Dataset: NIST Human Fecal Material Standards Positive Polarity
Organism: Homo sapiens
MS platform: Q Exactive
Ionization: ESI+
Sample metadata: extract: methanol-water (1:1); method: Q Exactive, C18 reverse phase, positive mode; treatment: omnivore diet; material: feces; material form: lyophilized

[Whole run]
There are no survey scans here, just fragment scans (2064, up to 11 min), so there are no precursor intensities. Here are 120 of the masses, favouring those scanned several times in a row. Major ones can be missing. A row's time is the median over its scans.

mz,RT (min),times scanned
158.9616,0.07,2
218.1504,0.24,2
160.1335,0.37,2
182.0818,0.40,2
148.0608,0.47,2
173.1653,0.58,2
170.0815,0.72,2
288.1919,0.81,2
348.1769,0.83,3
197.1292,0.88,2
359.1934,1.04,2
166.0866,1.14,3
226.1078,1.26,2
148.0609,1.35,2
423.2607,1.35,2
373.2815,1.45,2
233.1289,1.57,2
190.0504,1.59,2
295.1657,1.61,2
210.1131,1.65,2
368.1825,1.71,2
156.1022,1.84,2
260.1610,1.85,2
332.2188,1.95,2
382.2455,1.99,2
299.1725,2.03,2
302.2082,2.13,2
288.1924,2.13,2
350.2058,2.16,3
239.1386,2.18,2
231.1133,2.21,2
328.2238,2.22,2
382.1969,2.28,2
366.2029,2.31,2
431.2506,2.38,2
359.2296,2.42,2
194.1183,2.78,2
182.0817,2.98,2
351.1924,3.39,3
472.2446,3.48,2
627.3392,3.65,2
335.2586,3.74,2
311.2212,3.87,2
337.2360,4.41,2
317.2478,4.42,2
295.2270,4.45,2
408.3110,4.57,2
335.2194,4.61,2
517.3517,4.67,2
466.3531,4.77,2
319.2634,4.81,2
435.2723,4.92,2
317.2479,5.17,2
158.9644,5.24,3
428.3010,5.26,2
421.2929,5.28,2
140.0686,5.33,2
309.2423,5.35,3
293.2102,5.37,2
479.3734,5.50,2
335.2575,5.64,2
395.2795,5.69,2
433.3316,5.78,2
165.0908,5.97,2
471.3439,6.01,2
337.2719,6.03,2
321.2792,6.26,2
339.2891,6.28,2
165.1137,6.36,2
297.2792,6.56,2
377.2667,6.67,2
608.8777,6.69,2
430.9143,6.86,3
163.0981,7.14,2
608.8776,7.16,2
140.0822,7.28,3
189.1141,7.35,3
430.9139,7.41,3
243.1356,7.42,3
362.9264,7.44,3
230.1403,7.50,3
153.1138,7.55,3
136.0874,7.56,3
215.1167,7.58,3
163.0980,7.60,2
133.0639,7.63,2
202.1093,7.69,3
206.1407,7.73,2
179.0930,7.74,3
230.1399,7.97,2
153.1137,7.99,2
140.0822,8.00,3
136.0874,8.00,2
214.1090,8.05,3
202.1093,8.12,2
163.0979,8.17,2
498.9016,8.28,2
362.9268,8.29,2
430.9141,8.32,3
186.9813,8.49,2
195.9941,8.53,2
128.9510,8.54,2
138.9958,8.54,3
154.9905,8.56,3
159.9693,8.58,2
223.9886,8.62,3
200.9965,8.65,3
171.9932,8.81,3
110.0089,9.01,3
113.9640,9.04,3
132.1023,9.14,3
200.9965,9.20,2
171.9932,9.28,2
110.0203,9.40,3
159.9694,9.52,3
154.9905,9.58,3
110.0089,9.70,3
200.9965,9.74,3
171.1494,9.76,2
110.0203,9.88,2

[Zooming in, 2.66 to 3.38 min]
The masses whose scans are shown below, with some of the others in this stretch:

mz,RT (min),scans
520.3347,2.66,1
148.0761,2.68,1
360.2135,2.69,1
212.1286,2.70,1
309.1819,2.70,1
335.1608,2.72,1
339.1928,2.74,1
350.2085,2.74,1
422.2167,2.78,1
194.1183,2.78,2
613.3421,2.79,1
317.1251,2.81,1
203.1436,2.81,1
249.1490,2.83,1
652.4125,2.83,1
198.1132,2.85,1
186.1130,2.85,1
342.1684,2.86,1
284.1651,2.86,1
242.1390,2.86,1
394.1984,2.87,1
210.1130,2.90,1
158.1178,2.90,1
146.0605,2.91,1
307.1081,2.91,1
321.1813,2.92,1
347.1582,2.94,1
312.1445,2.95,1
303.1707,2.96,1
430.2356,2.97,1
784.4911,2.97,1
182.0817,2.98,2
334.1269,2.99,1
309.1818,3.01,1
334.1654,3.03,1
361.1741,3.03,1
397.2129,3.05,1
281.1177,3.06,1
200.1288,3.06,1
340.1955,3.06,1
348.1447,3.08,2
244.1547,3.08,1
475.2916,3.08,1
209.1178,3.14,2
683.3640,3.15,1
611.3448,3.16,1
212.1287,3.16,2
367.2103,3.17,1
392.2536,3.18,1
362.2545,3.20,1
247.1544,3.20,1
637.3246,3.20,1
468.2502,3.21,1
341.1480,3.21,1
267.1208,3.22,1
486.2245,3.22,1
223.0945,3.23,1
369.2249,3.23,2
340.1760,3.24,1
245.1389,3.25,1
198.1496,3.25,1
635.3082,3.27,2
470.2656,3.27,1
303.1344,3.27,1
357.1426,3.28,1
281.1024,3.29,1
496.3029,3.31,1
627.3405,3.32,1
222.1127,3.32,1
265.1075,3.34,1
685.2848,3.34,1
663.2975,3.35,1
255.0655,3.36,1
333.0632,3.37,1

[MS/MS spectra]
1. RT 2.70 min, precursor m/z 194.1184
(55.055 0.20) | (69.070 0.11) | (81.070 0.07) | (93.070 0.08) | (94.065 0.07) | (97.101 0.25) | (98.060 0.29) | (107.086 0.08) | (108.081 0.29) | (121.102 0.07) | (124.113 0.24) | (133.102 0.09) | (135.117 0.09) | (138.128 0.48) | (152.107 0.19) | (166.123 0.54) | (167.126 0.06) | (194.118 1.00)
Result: Likely formula C11H15NO2 ([M+H]+, ion C11H16NO2+).
Peak formulas, by exact mass:
  55.055 = C4H7+ (C7H9NO2 lost)
  69.070 = C5H9+ (C6H7NO2 lost)
  81.070 = C6H9+ (C5H7NO2 lost)
  93.070 = C7H9+ (C4H7NO2 lost)
  94.065 = C6H8N+ (C5H8O2 lost)
  97.101 = C7H13+ (C4H3NO2 lost)
  98.060 = C5H8NO+ (C6H8O lost)
  107.086 = C8H11+ (C3H5NO2 lost)
  108.081 = C7H10N+ (C4H6O2 lost)
  121.102 = C9H13+ (C2H3NO2 lost)
  124.113 = C8H14N+ (C3H2O2 lost)
  133.102 = C10H13+ (CH3NO2 lost)
  135.117 = C10H15+ (CHNO2 lost)
  138.128 = C9H16N+ (C2O2 lost)
  152.107 = C9H14NO+ (C2H2O lost)
  166.123 = C10H16NO+ (CO lost)
  194.118 = C11H16NO2+ precursor

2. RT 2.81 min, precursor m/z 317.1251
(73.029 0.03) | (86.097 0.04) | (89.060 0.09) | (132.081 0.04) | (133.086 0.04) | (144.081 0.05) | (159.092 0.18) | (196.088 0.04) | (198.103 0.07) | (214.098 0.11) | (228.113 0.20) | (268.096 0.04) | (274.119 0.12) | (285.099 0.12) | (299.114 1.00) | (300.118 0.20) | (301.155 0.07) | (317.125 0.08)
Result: Likely formula C15H16N4O4 ([M+H]+, ion C15H17N4O4+). Likely class: Pteridines and derivatives.
Peak formulas, by exact mass:
  144.081 = C10H10N+ (C5H7N3O4 lost)
  159.092 = C10H11N2+ (C5H6N2O4 lost)
  198.103 = C12H12N3+ (C3H5NO4 lost)
  214.098 = C12H12N3O+ (C3H5NO3 lost)
  228.113 = C13H14N3O+ (C2H3NO3 lost)
  274.119 = C14H16N3O3+ (HNCO lost)
  285.099 = C14H13N4O3+ (CH4O lost)
  299.114 = C15H15N4O3+ (H2O lost)
  317.125 = C15H17N4O4+ precursor

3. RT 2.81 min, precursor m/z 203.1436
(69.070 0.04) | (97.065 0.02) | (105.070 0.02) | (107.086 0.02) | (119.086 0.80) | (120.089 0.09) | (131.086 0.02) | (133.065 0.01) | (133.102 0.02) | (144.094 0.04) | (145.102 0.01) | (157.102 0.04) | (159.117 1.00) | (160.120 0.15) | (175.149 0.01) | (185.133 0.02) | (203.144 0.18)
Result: The ion is C14H19O+.
Peak formulas, by exact mass:
  119.086 = C9H11+ (C5H8O lost)
  157.102 = C12H13+ (C2H6O lost)
  159.117 = C12H15+ (C2H4O lost)
  203.144 = C14H19O+ precursor

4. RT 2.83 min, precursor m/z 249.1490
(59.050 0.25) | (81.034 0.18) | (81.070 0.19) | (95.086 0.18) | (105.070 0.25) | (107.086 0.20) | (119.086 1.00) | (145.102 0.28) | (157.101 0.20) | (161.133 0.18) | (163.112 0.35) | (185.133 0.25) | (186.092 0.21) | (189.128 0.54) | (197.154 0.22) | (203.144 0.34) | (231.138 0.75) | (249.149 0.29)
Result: The ion is C15H21O3+.
Peak formulas, by exact mass:
  59.050 = C3H7O+ (C12H14O2 lost)
  81.034 = C5H5O+ (C10H16O2 lost)
  81.070 = C6H9+ (C9H12O3 lost)
  95.086 = C7H11+ (C8H10O3 lost)
  105.070 = C8H9+ (C7H12O3 lost)
  107.086 = C8H11+ (C7H10O3 lost)
  119.086 = C9H11+ (C6H10O3 lost)
  145.102 = C11H13+ (C4H8O3 lost)
  157.101 = C12H13+ (C3H8O3 lost)
  161.133 = C12H17+ (C3H4O3 lost)
  163.112 = C11H15O+ (C4H6O2 lost)
  185.133 = C14H17+ (CH2O2 + H2O lost)
  189.128 = C13H17O+ (C2H4O2 lost)
  203.144 = C14H19O+ (CH2O2 lost)
  231.138 = C15H19O2+ (H2O lost)
  249.149 = C15H21O3+ precursor

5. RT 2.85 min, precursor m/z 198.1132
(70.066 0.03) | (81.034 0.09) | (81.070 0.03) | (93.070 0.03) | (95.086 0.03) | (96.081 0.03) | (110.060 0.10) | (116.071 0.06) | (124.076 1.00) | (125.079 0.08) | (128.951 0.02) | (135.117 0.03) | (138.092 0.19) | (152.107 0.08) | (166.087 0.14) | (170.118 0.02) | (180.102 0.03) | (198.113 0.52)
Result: The ion is C10H16NO3+. Possibly formed in the source.
Peak formulas, by exact mass:
  81.034 = C5H5O+ (C5H11NO2 lost)
  110.060 = C6H8NO+ (C4H8O2 lost)
  116.071 = C5H10NO2+ (C5H6O lost)
  124.076 = C7H10NO+ (C3H6O2 lost)
  138.092 = C8H12NO+ (C2H4O2 lost)
  152.107 = C9H14NO+ (CH2O2 lost)
  166.087 = C9H12NO2+ (CH4O lost)
  198.113 = C10H16NO3+ precursor

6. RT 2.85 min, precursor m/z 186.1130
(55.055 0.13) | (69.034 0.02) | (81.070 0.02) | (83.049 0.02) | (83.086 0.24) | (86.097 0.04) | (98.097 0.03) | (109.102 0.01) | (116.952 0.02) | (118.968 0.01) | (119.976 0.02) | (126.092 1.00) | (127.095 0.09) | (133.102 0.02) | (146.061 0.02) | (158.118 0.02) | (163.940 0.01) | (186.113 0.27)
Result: Likely formula C9H15NO3 ([M+H]+, ion C9H16NO3+).
Peak formulas, by exact mass:
  55.055 = C4H7+ (C5H9NO3 lost)
  83.086 = C6H11+ (C3H5NO3 lost)
  86.097 = C5H12N+ (C4H4O3 lost)
  126.092 = C7H12NO+ (C2H4O2 lost)
  186.113 = C9H16NO3+ precursor

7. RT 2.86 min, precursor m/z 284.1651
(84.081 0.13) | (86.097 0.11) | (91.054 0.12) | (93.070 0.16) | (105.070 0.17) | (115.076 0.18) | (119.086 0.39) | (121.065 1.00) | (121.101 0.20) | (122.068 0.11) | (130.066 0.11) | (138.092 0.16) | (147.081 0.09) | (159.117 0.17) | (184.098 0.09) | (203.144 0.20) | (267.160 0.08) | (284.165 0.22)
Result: FA 10:4 amide of tyramine, C18H21NO2, [M+H]+ (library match). The chain is known only by its carbons and double bonds. Class: N-acyl amide.
Peak formulas, by exact mass:
  84.081 = C5H10N+
  86.097 = C5H12N+ (C13H10O2 lost)
  91.054 = C7H7+ (C11H15NO2 lost)
  93.070 = C7H9+ (C11H13NO2 lost)
  105.070 = C8H9+ (C10H13NO2 lost)
  115.076 = C6H11O2+ (C12H11N lost)
  119.086 = C9H11+ (C9H11NO2 lost)
  121.065 = C8H9O+ (C10H13NO lost)
  121.101 = C9H13+ (C9H9NO2 lost)
  130.066 = C9H8N+ (C9H14O2 lost)
  138.092 = C8H12NO+ (C10H10O lost)
  147.081 = C10H11O+ (C8H11NO lost)
  159.117 = C12H15+ (C6H7NO2 lost)
  203.144 = C14H19O+ (C4H3NO lost)
  284.165 = C18H22NO2+ precursor

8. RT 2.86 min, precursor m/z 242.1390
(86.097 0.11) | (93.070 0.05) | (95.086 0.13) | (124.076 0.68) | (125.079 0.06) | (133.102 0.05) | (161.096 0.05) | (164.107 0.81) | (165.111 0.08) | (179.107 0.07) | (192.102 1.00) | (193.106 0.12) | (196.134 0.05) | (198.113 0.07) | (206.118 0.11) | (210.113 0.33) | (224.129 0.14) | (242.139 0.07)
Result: Likely formula C12H19NO4 ([M+H]+, ion C12H20NO4+).
Peak formulas, by exact mass:
  86.097 = C5H12N+ (C7H8O4 lost)
  93.070 = C7H9+ (C5H11NO4 lost)
  95.086 = C7H11+ (C5H9NO4 lost)
  124.076 = C7H10NO+ (C5H10O3 lost)
  133.102 = C10H13+ (C2H7NO4 lost)
  161.096 = C11H13O+
  164.107 = C10H14NO+ (C2H6O3 lost)
  179.107 = C11H15O2+ (CH5NO2 lost)
  192.102 = C11H14NO2+
  196.134 = C11H18NO2+ (CH2O2 lost)
  198.113 = C10H16NO3+ (C2H4O lost)
  206.118 = C12H16NO2+ (2 H2O lost)
  210.113 = C11H16NO3+ (CH4O lost)
  224.129 = C12H18NO3+ (H2O lost)
  242.139 = C12H20NO4+ precursor

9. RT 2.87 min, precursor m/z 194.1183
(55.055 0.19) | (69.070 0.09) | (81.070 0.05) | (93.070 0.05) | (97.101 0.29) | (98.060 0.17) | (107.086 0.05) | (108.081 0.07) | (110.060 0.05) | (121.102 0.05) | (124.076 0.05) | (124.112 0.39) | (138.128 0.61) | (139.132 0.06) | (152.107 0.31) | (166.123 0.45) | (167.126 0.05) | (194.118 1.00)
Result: Level 3: related to the [M+H-H2O]+ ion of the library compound, CC1(C)C2CCC1(C(=O)O)C(=O)C2, with +CH3N (+29.0265 Da). Ion formula C11H16NO2+. The link is tentative.
Peak formulas, by exact mass:
  55.055 = C4H7+ (C7H9NO2 lost)
  69.070 = C5H9+ (C6H7NO2 lost)
  81.070 = C6H9+ (C5H7NO2 lost)
  93.070 = C7H9+ (C4H7NO2 lost)
  97.101 = C7H13+ (C4H3NO2 lost)
  98.060 = C5H8NO+ (C6H8O lost)
  107.086 = C8H11+ (C3H5NO2 lost)
  108.081 = C7H10N+ (C4H6O2 lost)
  110.060 = C6H8NO+ (C5H8O lost)
  121.102 = C9H13+ (C2H3NO2 lost)
  124.076 = C7H10NO+ (C4H6O lost)
  124.112 = C8H14N+ (C3H2O2 lost)
  138.128 = C9H16N+ (C2O2 lost)
  152.107 = C9H14NO+ (C2H2O lost)
  166.123 = C10H16NO+ (CO lost)
  194.118 = C11H16NO2+ precursor

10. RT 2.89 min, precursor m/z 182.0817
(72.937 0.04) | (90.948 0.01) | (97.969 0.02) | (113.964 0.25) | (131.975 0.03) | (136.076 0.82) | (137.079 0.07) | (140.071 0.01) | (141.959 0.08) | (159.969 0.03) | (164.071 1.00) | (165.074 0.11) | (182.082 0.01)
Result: Likely formula C9H11NO3 ([M+H]+, ion C9H12NO3+).
Peak formulas, by exact mass:
  136.076 = C8H10NO+ (CH2O2 lost)
  164.071 = C9H10NO2+ (H2O lost)
  182.082 = C9H12NO3+ precursor

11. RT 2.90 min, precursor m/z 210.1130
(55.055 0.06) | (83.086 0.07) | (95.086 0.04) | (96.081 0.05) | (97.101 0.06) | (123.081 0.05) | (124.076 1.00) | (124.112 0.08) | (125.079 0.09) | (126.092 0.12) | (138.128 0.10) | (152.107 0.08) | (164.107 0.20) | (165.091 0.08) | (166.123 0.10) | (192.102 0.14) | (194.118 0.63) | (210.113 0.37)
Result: The ion is C11H16NO3+.
Peak formulas, by exact mass:
  55.055 = C4H7+ (C7H9NO3 lost)
  83.086 = C6H11+ (C5H5NO3 lost)
  95.086 = C7H11+ (C4H5NO3 lost)
  96.081 = C6H10N+ (C5H6O3 lost)
  97.101 = C7H13+ (C4H3NO3 lost)
  123.081 = C8H11O+ (C3H5NO2 lost)
  124.076 = C7H10NO+ (C4H6O2 lost)
  124.112 = C8H14N+ (C3H2O3 lost)
  126.092 = C7H12NO+ (C4H4O2 lost)
  138.128 = C9H16N+ (C2O3 lost)
  152.107 = C9H14NO+ (C2H2O2 lost)
  164.107 = C10H14NO+ (CH2O2 lost)
  165.091 = C10H13O2+ (CH3NO lost)
  166.123 = C10H16NO+ (CO2 lost)
  192.102 = C11H14NO2+ (H2O lost)
  210.113 = C11H16NO3+ precursor

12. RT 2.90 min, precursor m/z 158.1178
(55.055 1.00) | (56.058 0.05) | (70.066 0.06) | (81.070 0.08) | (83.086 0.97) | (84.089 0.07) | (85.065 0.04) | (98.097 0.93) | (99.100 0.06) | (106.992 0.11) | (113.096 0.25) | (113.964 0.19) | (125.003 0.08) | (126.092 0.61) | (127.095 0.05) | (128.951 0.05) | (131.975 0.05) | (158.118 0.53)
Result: Likely formula C8H15NO2 ([M+H]+, ion C8H16NO2+).
Peak formulas, by exact mass:
  55.055 = C4H7+ (C4H9NO2 lost)
  70.066 = C4H8N+ (C4H8O2 lost)
  81.070 = C6H9+ (C2H7NO2 lost)
  83.086 = C6H11+ (C2H5NO2 lost)
  85.065 = C5H9O+ (C3H7NO lost)
  98.097 = C6H12N+ (C2H4O2 lost)
  113.096 = C7H13O+ (CH3NO lost)
  126.092 = C7H12NO+ (CH4O lost)
  158.118 = C8H16NO2+ precursor

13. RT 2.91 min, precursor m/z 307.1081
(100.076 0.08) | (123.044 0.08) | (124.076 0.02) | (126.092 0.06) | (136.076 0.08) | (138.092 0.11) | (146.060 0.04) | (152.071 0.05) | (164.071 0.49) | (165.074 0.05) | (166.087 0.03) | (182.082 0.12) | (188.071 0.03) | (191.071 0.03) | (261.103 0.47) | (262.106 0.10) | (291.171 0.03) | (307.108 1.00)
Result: Ion formula probably C18H15N2O3+.
Peak formulas, by exact mass:
  123.044 = C7H7O2+ (C11H8N2O lost)
  136.076 = C8H10NO+ (C10H5NO2 lost)
  146.060 = C9H8NO+ (C9H7NO2 lost)
  152.071 = C8H10NO2+ (C10H5NO lost)
  164.071 = C9H10NO2+ (C9H5NO lost)
  188.071 = C11H10NO2+ (C7H5NO lost)
  191.071 = C11H11O3+ (C7H4N2 lost)
  261.103 = C17H13N2O+ (CH2O2 lost)
  307.108 = C18H15N2O3+ precursor

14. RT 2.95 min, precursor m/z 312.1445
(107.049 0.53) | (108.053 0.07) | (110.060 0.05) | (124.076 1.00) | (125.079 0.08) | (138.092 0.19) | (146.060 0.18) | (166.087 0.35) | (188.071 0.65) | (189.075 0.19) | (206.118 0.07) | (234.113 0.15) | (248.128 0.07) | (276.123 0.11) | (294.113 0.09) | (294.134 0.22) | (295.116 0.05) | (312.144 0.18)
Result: The ion is C15H22NO6+.
Peak formulas, by exact mass:
  107.049 = C7H7O+
  110.060 = C6H8NO+
  124.076 = C7H10NO+ (C8H12O5 lost)
  138.092 = C8H12NO+ (C7H10O5 lost)
  146.060 = C9H8NO+ (C6H14O5 lost)
  166.087 = C9H12NO2+ (C6H10O4 lost)
  206.118 = C12H16NO2+ (C3H6O4 lost)
  234.113 = C13H16NO3+ (C2H6O3 lost)
  248.128 = C14H18NO3+ (CH2O2 + H2O lost)
  276.123 = C15H18NO4+ (2 H2O lost)
  294.134 = C15H20NO5+ (H2O lost)
  312.144 = C15H22NO6+ precursor

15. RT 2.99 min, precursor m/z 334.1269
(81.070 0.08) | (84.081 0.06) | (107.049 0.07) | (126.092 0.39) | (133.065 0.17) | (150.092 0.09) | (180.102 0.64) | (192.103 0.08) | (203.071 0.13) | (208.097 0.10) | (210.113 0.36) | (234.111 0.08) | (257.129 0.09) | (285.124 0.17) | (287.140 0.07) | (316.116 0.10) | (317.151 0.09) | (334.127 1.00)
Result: The ion is C15H21NNaO6+. This ion alone may not settle the call.
Peak formulas, by exact mass:
  81.070 = C6H9+
  84.081 = C5H10N+
  107.049 = C7H7O+
  126.092 = C7H12NO+
  133.065 = C9H9O+
  150.092 = C9H12NO+ (C6H9NaO5 lost)
  180.102 = C10H14NO2+ (C5H7NaO4 lost)
  192.103 = C11H14NO2+ (C4H7NaO4 lost)
  203.071 = C12H11O3+
  208.097 = C11H14NO3+ (C4H7NaO3 lost)
  210.113 = C11H16NO3+ (C4H5NaO3 lost)
  234.111 = C11H17NNaO3+ (C4H4O3 lost)
  316.116 = C15H19NNaO5+ (H2O lost)
  334.127 = C15H21NNaO6+ precursor

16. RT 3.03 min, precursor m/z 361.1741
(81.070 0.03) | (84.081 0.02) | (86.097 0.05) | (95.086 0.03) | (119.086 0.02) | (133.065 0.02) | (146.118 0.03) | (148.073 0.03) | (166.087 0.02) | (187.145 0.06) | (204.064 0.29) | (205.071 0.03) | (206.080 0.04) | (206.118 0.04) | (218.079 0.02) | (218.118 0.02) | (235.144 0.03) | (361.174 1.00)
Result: The ion is C17H26N2NaO5+. This ion alone may not settle the call.
Peak formulas, by exact mass:
  81.070 = C6H9+
  84.081 = C5H10N+
  86.097 = C5H12N+
  95.086 = C7H11+
  119.086 = C9H11+
  133.065 = C9H9O+
  146.118 = C7H16NO2+
  148.073 = C7H11NNaO+
  166.087 = C9H12NO2+ (C8H14NNaO3 lost)
  187.145 = C9H19N2O2+ (C8H7NaO3 lost)
  204.064 = C9H11NNaO3+ (C8H15NO2 lost)
  205.071 = C9H12NNaO3+•
  206.080 = C9H13NNaO3+ (C8H13NO2 lost)
  206.118 = C12H16NO2+ (C5H10NNaO3 lost)
  218.079 = C10H13NNaO3+ (C7H13NO2 lost)
  218.118 = C13H16NO2+ (C4H10NNaO3 lost)
  235.144 = C13H19N2O2+ (C4H7NaO3 lost)
  361.174 = C17H26N2NaO5+ precursor

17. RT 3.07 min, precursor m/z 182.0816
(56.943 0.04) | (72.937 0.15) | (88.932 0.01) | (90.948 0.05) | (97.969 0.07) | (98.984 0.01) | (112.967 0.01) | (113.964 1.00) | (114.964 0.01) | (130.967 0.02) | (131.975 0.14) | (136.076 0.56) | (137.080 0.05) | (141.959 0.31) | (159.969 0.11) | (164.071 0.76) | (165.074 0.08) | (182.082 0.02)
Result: Ion formula probably C9H12NO3+. Much of the strong signal is not assigned to this ion.

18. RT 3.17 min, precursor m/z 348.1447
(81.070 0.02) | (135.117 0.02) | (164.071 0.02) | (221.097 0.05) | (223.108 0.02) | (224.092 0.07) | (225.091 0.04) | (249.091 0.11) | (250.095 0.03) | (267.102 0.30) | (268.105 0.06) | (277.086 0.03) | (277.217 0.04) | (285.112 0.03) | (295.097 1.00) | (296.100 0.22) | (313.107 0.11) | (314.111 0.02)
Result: Likely formula C18H18O6 ([M+NH4]+, ion C18H22NO6+).
Candidates for C18H18O6 [M+NH4]+, with the chance of each:
  21% O=C(O)CCc1ccc(O)c(-c2cc(CCC(=O)O)ccc2O)c1
  5% 2,2-bis(3-hydroxyphenyl)hexanedioic acid, O=C(O)CCCC(C(=O)O)(c1cccc(O)c1)c1cccc(O)c1
  74% something else
Peak formulas, by exact mass:
  221.097 = C16H13O+
  224.092 = C11H14NO4+ (C7H8O2 lost)
  249.091 = C17H13O2+
  267.102 = C17H15O3+
  295.097 = C18H15O4+ (2 H2O + NH3 lost)
  313.107 = C18H17O5+ (H2O + NH3 lost)

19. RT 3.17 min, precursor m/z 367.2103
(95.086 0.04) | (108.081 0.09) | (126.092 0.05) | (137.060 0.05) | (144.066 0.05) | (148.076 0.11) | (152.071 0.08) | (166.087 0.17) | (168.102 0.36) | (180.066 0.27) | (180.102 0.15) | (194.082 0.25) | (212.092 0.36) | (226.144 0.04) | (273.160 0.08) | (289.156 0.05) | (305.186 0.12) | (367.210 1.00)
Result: The ion is C18H32NaO6+. This ion alone may not settle the call. Much of the strong signal is not assigned to this ion.

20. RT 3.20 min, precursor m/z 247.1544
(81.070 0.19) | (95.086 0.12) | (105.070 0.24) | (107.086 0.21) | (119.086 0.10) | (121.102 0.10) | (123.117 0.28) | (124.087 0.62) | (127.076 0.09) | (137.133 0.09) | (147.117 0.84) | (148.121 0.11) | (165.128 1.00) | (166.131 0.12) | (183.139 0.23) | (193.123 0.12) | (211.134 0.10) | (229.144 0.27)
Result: Likely formula C12H22O5 ([M+H]+, ion C12H23O5+).
Candidates for C12H22O5 [M+H]+, with the chance of each:
  10% 3-hydroxydodecanedioic acid, O=C(O)CCCCCCCCC(O)CC(=O)O
  4% 5-hydroxydodecanedioic acid, O=C(O)CCCCCCC(O)CCCC(=O)O
  4% 2-hydroxydodecanedioic acid, O=C(O)CCCCCCCCCC(O)C(=O)O
  82% something else
Peak formulas, by exact mass:
  81.070 = C6H9+ (C6H14O5 lost)
  95.086 = C7H11+ (C5H12O5 lost)
  105.070 = C8H9+
  107.086 = C8H11+
  119.086 = C9H11+
  121.102 = C9H13+
  123.117 = C9H15+ (C3H8O5 lost)
  127.076 = C7H11O2+ (C5H12O3 lost)
  137.133 = C10H17+ (C2H6O5 lost)
  147.117 = C11H15+
  165.128 = C11H17O+
  183.139 = C11H19O2+ (CH2O2 + H2O lost)
  193.123 = C12H17O2+ (3 H2O lost)
  211.134 = C12H19O3+ (2 H2O lost)
  229.144 = C12H21O4+ (H2O lost)

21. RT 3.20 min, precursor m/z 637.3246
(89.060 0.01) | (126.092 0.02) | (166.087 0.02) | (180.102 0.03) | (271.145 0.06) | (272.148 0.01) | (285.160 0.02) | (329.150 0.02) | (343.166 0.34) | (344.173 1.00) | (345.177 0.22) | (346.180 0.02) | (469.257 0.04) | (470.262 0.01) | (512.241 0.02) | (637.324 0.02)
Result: Likely formula C17H22N2O4 ([2M+H]+, ion C34H45N4O8+). This ion alone may not settle the call.
Peak formulas, by exact mass:
  271.145 = C16H19N2O2+
  343.166 = C19H23N2O4+
  344.173 = C19H24N2O4+•
  637.324 = C34H45N4O8+ precursor

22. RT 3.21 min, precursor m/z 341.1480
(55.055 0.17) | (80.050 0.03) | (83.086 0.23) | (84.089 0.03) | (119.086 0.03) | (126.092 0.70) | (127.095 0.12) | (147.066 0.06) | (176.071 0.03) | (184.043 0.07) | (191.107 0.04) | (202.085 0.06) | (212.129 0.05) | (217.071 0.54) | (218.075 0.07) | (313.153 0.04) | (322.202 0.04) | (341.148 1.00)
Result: Ion formula probably C17H22N2NaO4+. This ion alone may not settle the call.
Peak formulas, by exact mass:
  55.055 = C4H7+
  80.050 = C5H6N+
  83.086 = C6H11+
  126.092 = C7H12NO+
  147.066 = C6H11O4+ (C11H11N2Na lost)
  176.071 = C10H10NO2+ (C7H12NNaO2 lost)
  191.107 = C12H15O2+ (C5H7N2NaO2 lost)
  202.085 = C10H13NNaO2+ (C7H9NO2 lost)
  212.129 = C11H18NO3+ (C6H4NNaO lost)
  217.071 = C10H12NNaO3+•
  313.153 = C16H22N2NaO3+ (CO lost)
  341.148 = C17H22N2NaO4+ precursor

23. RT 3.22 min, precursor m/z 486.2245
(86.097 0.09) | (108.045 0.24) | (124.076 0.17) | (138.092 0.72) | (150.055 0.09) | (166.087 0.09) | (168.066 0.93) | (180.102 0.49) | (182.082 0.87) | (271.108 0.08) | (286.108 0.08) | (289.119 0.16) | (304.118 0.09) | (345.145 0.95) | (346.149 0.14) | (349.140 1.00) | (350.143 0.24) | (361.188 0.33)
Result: Candidate ion formulas, none certain: C25H32N3O7+, score 0.51. If right, neutral C25H31N3O7, [M+H]+. Under C25H32N3O7+: fragments: 349.140 C17H21N2O6+, 345.145 C18H21N2O5+, 304.118 C16H18NO5+, 289.119 C15H17N2O4+, 286.108 C16H16NO4+, 271.108 C15H15N2O3+, 182.082 C9H12NO3+, 180.102 C10H14NO2+, 168.066 C8H10NO3+, 166.087 C9H12NO2+, 150.055 C8H8NO2+, 138.092 C8H12NO+, 124.076 C7H10NO+, 108.045 C6H6NO+, 86.097 C5H12N+.

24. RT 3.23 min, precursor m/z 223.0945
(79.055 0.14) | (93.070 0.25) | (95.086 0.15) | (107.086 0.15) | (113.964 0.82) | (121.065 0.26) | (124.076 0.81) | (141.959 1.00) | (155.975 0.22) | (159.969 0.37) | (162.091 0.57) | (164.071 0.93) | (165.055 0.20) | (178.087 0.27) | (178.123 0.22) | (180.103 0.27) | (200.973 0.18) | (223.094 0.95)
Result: Ion formula probably C10H16NaO4+. The call may need more than this one scan. Much of the strong signal is not assigned to this ion.

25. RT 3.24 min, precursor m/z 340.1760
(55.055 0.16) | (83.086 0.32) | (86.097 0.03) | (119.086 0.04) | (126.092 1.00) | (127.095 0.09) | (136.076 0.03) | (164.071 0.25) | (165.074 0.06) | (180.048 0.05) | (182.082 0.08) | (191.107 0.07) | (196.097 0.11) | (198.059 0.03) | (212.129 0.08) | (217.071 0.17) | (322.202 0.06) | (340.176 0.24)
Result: Ion formula probably C17H26NO6+. A better scan would help confirm this.
Peak formulas, by exact mass:
  55.055 = C4H7+
  83.086 = C6H11+
  126.092 = C7H12NO+
  164.071 = C9H10NO2+ (C8H16O4 lost)
  182.082 = C9H12NO3+ (C8H14O3 lost)
  191.107 = C12H15O2+ (C5H11NO4 lost)
  196.097 = C10H14NO3+ (C7H12O3 lost)
  212.129 = C11H18NO3+ (C6H8O3 lost)
  217.071 = C9H13O6+ (C8H13N lost)
  340.176 = C17H26NO6+ precursor

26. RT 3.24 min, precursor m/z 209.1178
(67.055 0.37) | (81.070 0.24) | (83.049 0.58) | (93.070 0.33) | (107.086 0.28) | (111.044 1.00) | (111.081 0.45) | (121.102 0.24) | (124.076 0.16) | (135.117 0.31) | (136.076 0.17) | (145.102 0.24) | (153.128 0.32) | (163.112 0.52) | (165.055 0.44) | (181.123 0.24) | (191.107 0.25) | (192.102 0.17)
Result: The ion is C12H17O3+. Possibly formed in the source.
Peak formulas, by exact mass:
  67.055 = C5H7+ (C7H10O3 lost)
  81.070 = C6H9+ (C6H8O3 lost)
  83.049 = C5H7O+ (C7H10O2 lost)
  93.070 = C7H9+ (C5H8O3 lost)
  107.086 = C8H11+ (C4H6O3 lost)
  111.044 = C6H7O2+ (C6H10O lost)
  111.081 = C7H11O+ (C5H6O2 lost)
  121.102 = C9H13+ (C3H4O3 lost)
  135.117 = C10H15+ (C2H2O3 lost)
  145.102 = C11H13+ (CH2O2 + H2O lost)
  153.128 = C10H17O+ (C2O2 lost)
  163.112 = C11H15O+ (CH2O2 lost)
  165.055 = C9H9O3+ (C3H8 lost)
  181.123 = C11H17O2+ (CO lost)
  191.107 = C12H15O2+ (H2O lost)

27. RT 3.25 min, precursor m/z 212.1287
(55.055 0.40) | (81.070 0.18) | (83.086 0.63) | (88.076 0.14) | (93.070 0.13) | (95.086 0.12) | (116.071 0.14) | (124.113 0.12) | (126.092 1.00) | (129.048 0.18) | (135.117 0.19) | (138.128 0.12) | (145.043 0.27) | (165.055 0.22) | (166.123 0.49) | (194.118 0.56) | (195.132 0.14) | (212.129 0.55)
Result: The ion is C11H18NO3+.
Peak formulas, by exact mass:
  55.055 = C4H7+ (C7H11NO3 lost)
  81.070 = C6H9+ (C5H9NO3 lost)
  83.086 = C6H11+ (C5H7NO3 lost)
  88.076 = C4H10NO+ (C7H8O2 lost)
  93.070 = C7H9+ (C4H9NO3 lost)
  95.086 = C7H11+ (C4H7NO3 lost)
  116.071 = C5H10NO2+ (C6H8O lost)
  124.113 = C8H14N+ (C3H4O3 lost)
  126.092 = C7H12NO+ (C4H6O2 lost)
  135.117 = C10H15+ (CH3NO3 lost)
  138.128 = C9H16N+ (C2H2O3 lost)
  166.123 = C10H16NO+ (CH2O2 lost)
  194.118 = C11H16NO2+ (H2O lost)
  212.129 = C11H18NO3+ precursor

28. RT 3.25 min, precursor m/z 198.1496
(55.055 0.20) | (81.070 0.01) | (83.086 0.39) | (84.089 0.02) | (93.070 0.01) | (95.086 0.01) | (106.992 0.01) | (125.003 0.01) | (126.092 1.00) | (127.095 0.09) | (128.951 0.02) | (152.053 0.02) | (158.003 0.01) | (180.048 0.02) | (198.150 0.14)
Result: Ion formula probably C11H20NO2+.
Peak formulas, by exact mass:
  55.055 = C4H7+ (C7H13NO2 lost)
  83.086 = C6H11+ (C5H9NO2 lost)
  126.092 = C7H12NO+ (C4H8O lost)
  198.150 = C11H20NO2+ precursor

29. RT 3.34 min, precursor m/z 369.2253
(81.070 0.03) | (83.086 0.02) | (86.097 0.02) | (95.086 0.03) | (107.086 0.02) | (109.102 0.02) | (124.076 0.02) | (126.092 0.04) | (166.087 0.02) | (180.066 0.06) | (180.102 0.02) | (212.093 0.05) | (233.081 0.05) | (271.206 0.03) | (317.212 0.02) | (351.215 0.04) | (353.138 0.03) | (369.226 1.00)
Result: Mass differences fit H2O to 351.215. Fragments with one fitting formula: 126.092 C7H12NO+, 124.076 C7H10NO+, 109.102 C8H13+, 107.086 C8H11+, 95.086 C7H11+, 86.097 C5H12N+, 83.086 C6H11+, 81.070 C6H9+. Commonly read as 86.097 (leucine or isoleucine immonium), though other structures fit.

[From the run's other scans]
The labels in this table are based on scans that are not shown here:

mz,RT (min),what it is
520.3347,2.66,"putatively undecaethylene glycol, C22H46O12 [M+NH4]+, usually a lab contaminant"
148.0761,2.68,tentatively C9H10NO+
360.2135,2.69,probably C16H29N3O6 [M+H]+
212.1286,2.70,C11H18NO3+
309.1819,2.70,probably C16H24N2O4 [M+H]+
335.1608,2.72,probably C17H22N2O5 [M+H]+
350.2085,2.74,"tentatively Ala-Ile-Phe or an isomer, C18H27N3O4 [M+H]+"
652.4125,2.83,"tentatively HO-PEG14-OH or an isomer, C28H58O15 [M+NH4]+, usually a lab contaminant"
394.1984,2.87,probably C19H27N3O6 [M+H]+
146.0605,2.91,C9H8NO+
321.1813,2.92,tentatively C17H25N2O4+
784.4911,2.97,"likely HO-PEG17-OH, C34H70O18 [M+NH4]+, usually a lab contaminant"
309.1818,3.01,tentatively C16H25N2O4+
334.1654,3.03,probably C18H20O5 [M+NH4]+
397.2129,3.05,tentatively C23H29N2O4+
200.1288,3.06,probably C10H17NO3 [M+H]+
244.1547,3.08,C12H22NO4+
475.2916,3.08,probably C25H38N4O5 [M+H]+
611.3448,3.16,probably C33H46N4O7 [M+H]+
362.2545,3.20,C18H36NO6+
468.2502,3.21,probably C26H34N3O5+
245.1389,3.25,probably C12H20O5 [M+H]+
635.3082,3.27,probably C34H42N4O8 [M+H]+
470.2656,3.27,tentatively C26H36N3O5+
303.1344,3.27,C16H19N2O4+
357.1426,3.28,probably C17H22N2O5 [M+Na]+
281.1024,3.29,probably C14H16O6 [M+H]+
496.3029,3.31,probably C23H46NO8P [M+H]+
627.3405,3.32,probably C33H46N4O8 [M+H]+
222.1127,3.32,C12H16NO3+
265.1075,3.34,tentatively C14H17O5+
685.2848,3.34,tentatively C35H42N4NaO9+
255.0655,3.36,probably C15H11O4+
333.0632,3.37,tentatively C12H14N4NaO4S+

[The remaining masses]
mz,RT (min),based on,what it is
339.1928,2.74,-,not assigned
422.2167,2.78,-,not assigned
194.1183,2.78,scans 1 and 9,probably C11H15NO2 [M+H]+
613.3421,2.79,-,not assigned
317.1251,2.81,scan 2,probably C15H16N4O4 [M+H]+
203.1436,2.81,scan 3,C14H19O+
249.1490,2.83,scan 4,C15H21O3+
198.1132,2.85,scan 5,C10H16NO3+
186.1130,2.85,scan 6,probably C9H15NO3 [M+H]+
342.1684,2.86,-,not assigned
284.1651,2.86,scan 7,"putatively FA 10:4 amide of tyramine, C18H21NO2 [M+H]+"
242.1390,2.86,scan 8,probably C12H19NO4 [M+H]+
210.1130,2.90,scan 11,C11H16NO3+
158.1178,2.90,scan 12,probably C8H15NO2 [M+H]+
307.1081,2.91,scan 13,tentatively C18H15N2O3+
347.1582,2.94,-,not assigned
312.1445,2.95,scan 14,C15H22NO6+
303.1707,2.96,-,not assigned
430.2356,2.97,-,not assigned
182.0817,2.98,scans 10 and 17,probably C9H11NO3 [M+H]+
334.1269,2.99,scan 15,probably C15H21NNaO6+
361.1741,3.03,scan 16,probably C17H26N2NaO5+
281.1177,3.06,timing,probably [M+H-2H2O]+ of the molecule that gives 334.1654 (C18H20O5)
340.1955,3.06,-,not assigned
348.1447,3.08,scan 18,probably C18H18O6 [M+NH4]+
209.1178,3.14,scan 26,C12H17O3+
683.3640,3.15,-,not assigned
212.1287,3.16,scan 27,C11H18NO3+
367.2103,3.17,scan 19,probably C18H32NaO6+ (the spectrum may be mixed)
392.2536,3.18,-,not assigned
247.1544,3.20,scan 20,probably C12H22O5 [M+H]+
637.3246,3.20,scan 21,probably C17H22N2O4 [2M+H]+
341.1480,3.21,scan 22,tentatively C17H22N2NaO4+
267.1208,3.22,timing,probably [M+Na]+ of the molecule that gives 245.1389 (C12H20O5)
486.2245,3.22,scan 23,not assigned
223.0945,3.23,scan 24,tentatively C10H16NaO4+ (the spectrum may be mixed)
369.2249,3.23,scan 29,not assigned
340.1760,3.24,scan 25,tentatively C17H26NO6+
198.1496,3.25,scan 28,tentatively C11H20NO2+
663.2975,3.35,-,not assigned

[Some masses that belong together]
- At 3.03 min, 2 masses probably come from one molecule, C18H20O5: 334.1654 [M+NH4]+ and 281.1177 [M+H-2H2O]+.
- At 3.25 min, 2 masses probably come from one molecule, C12H20O5: 245.1389 [M+H]+ and 267.1208 [M+Na]+.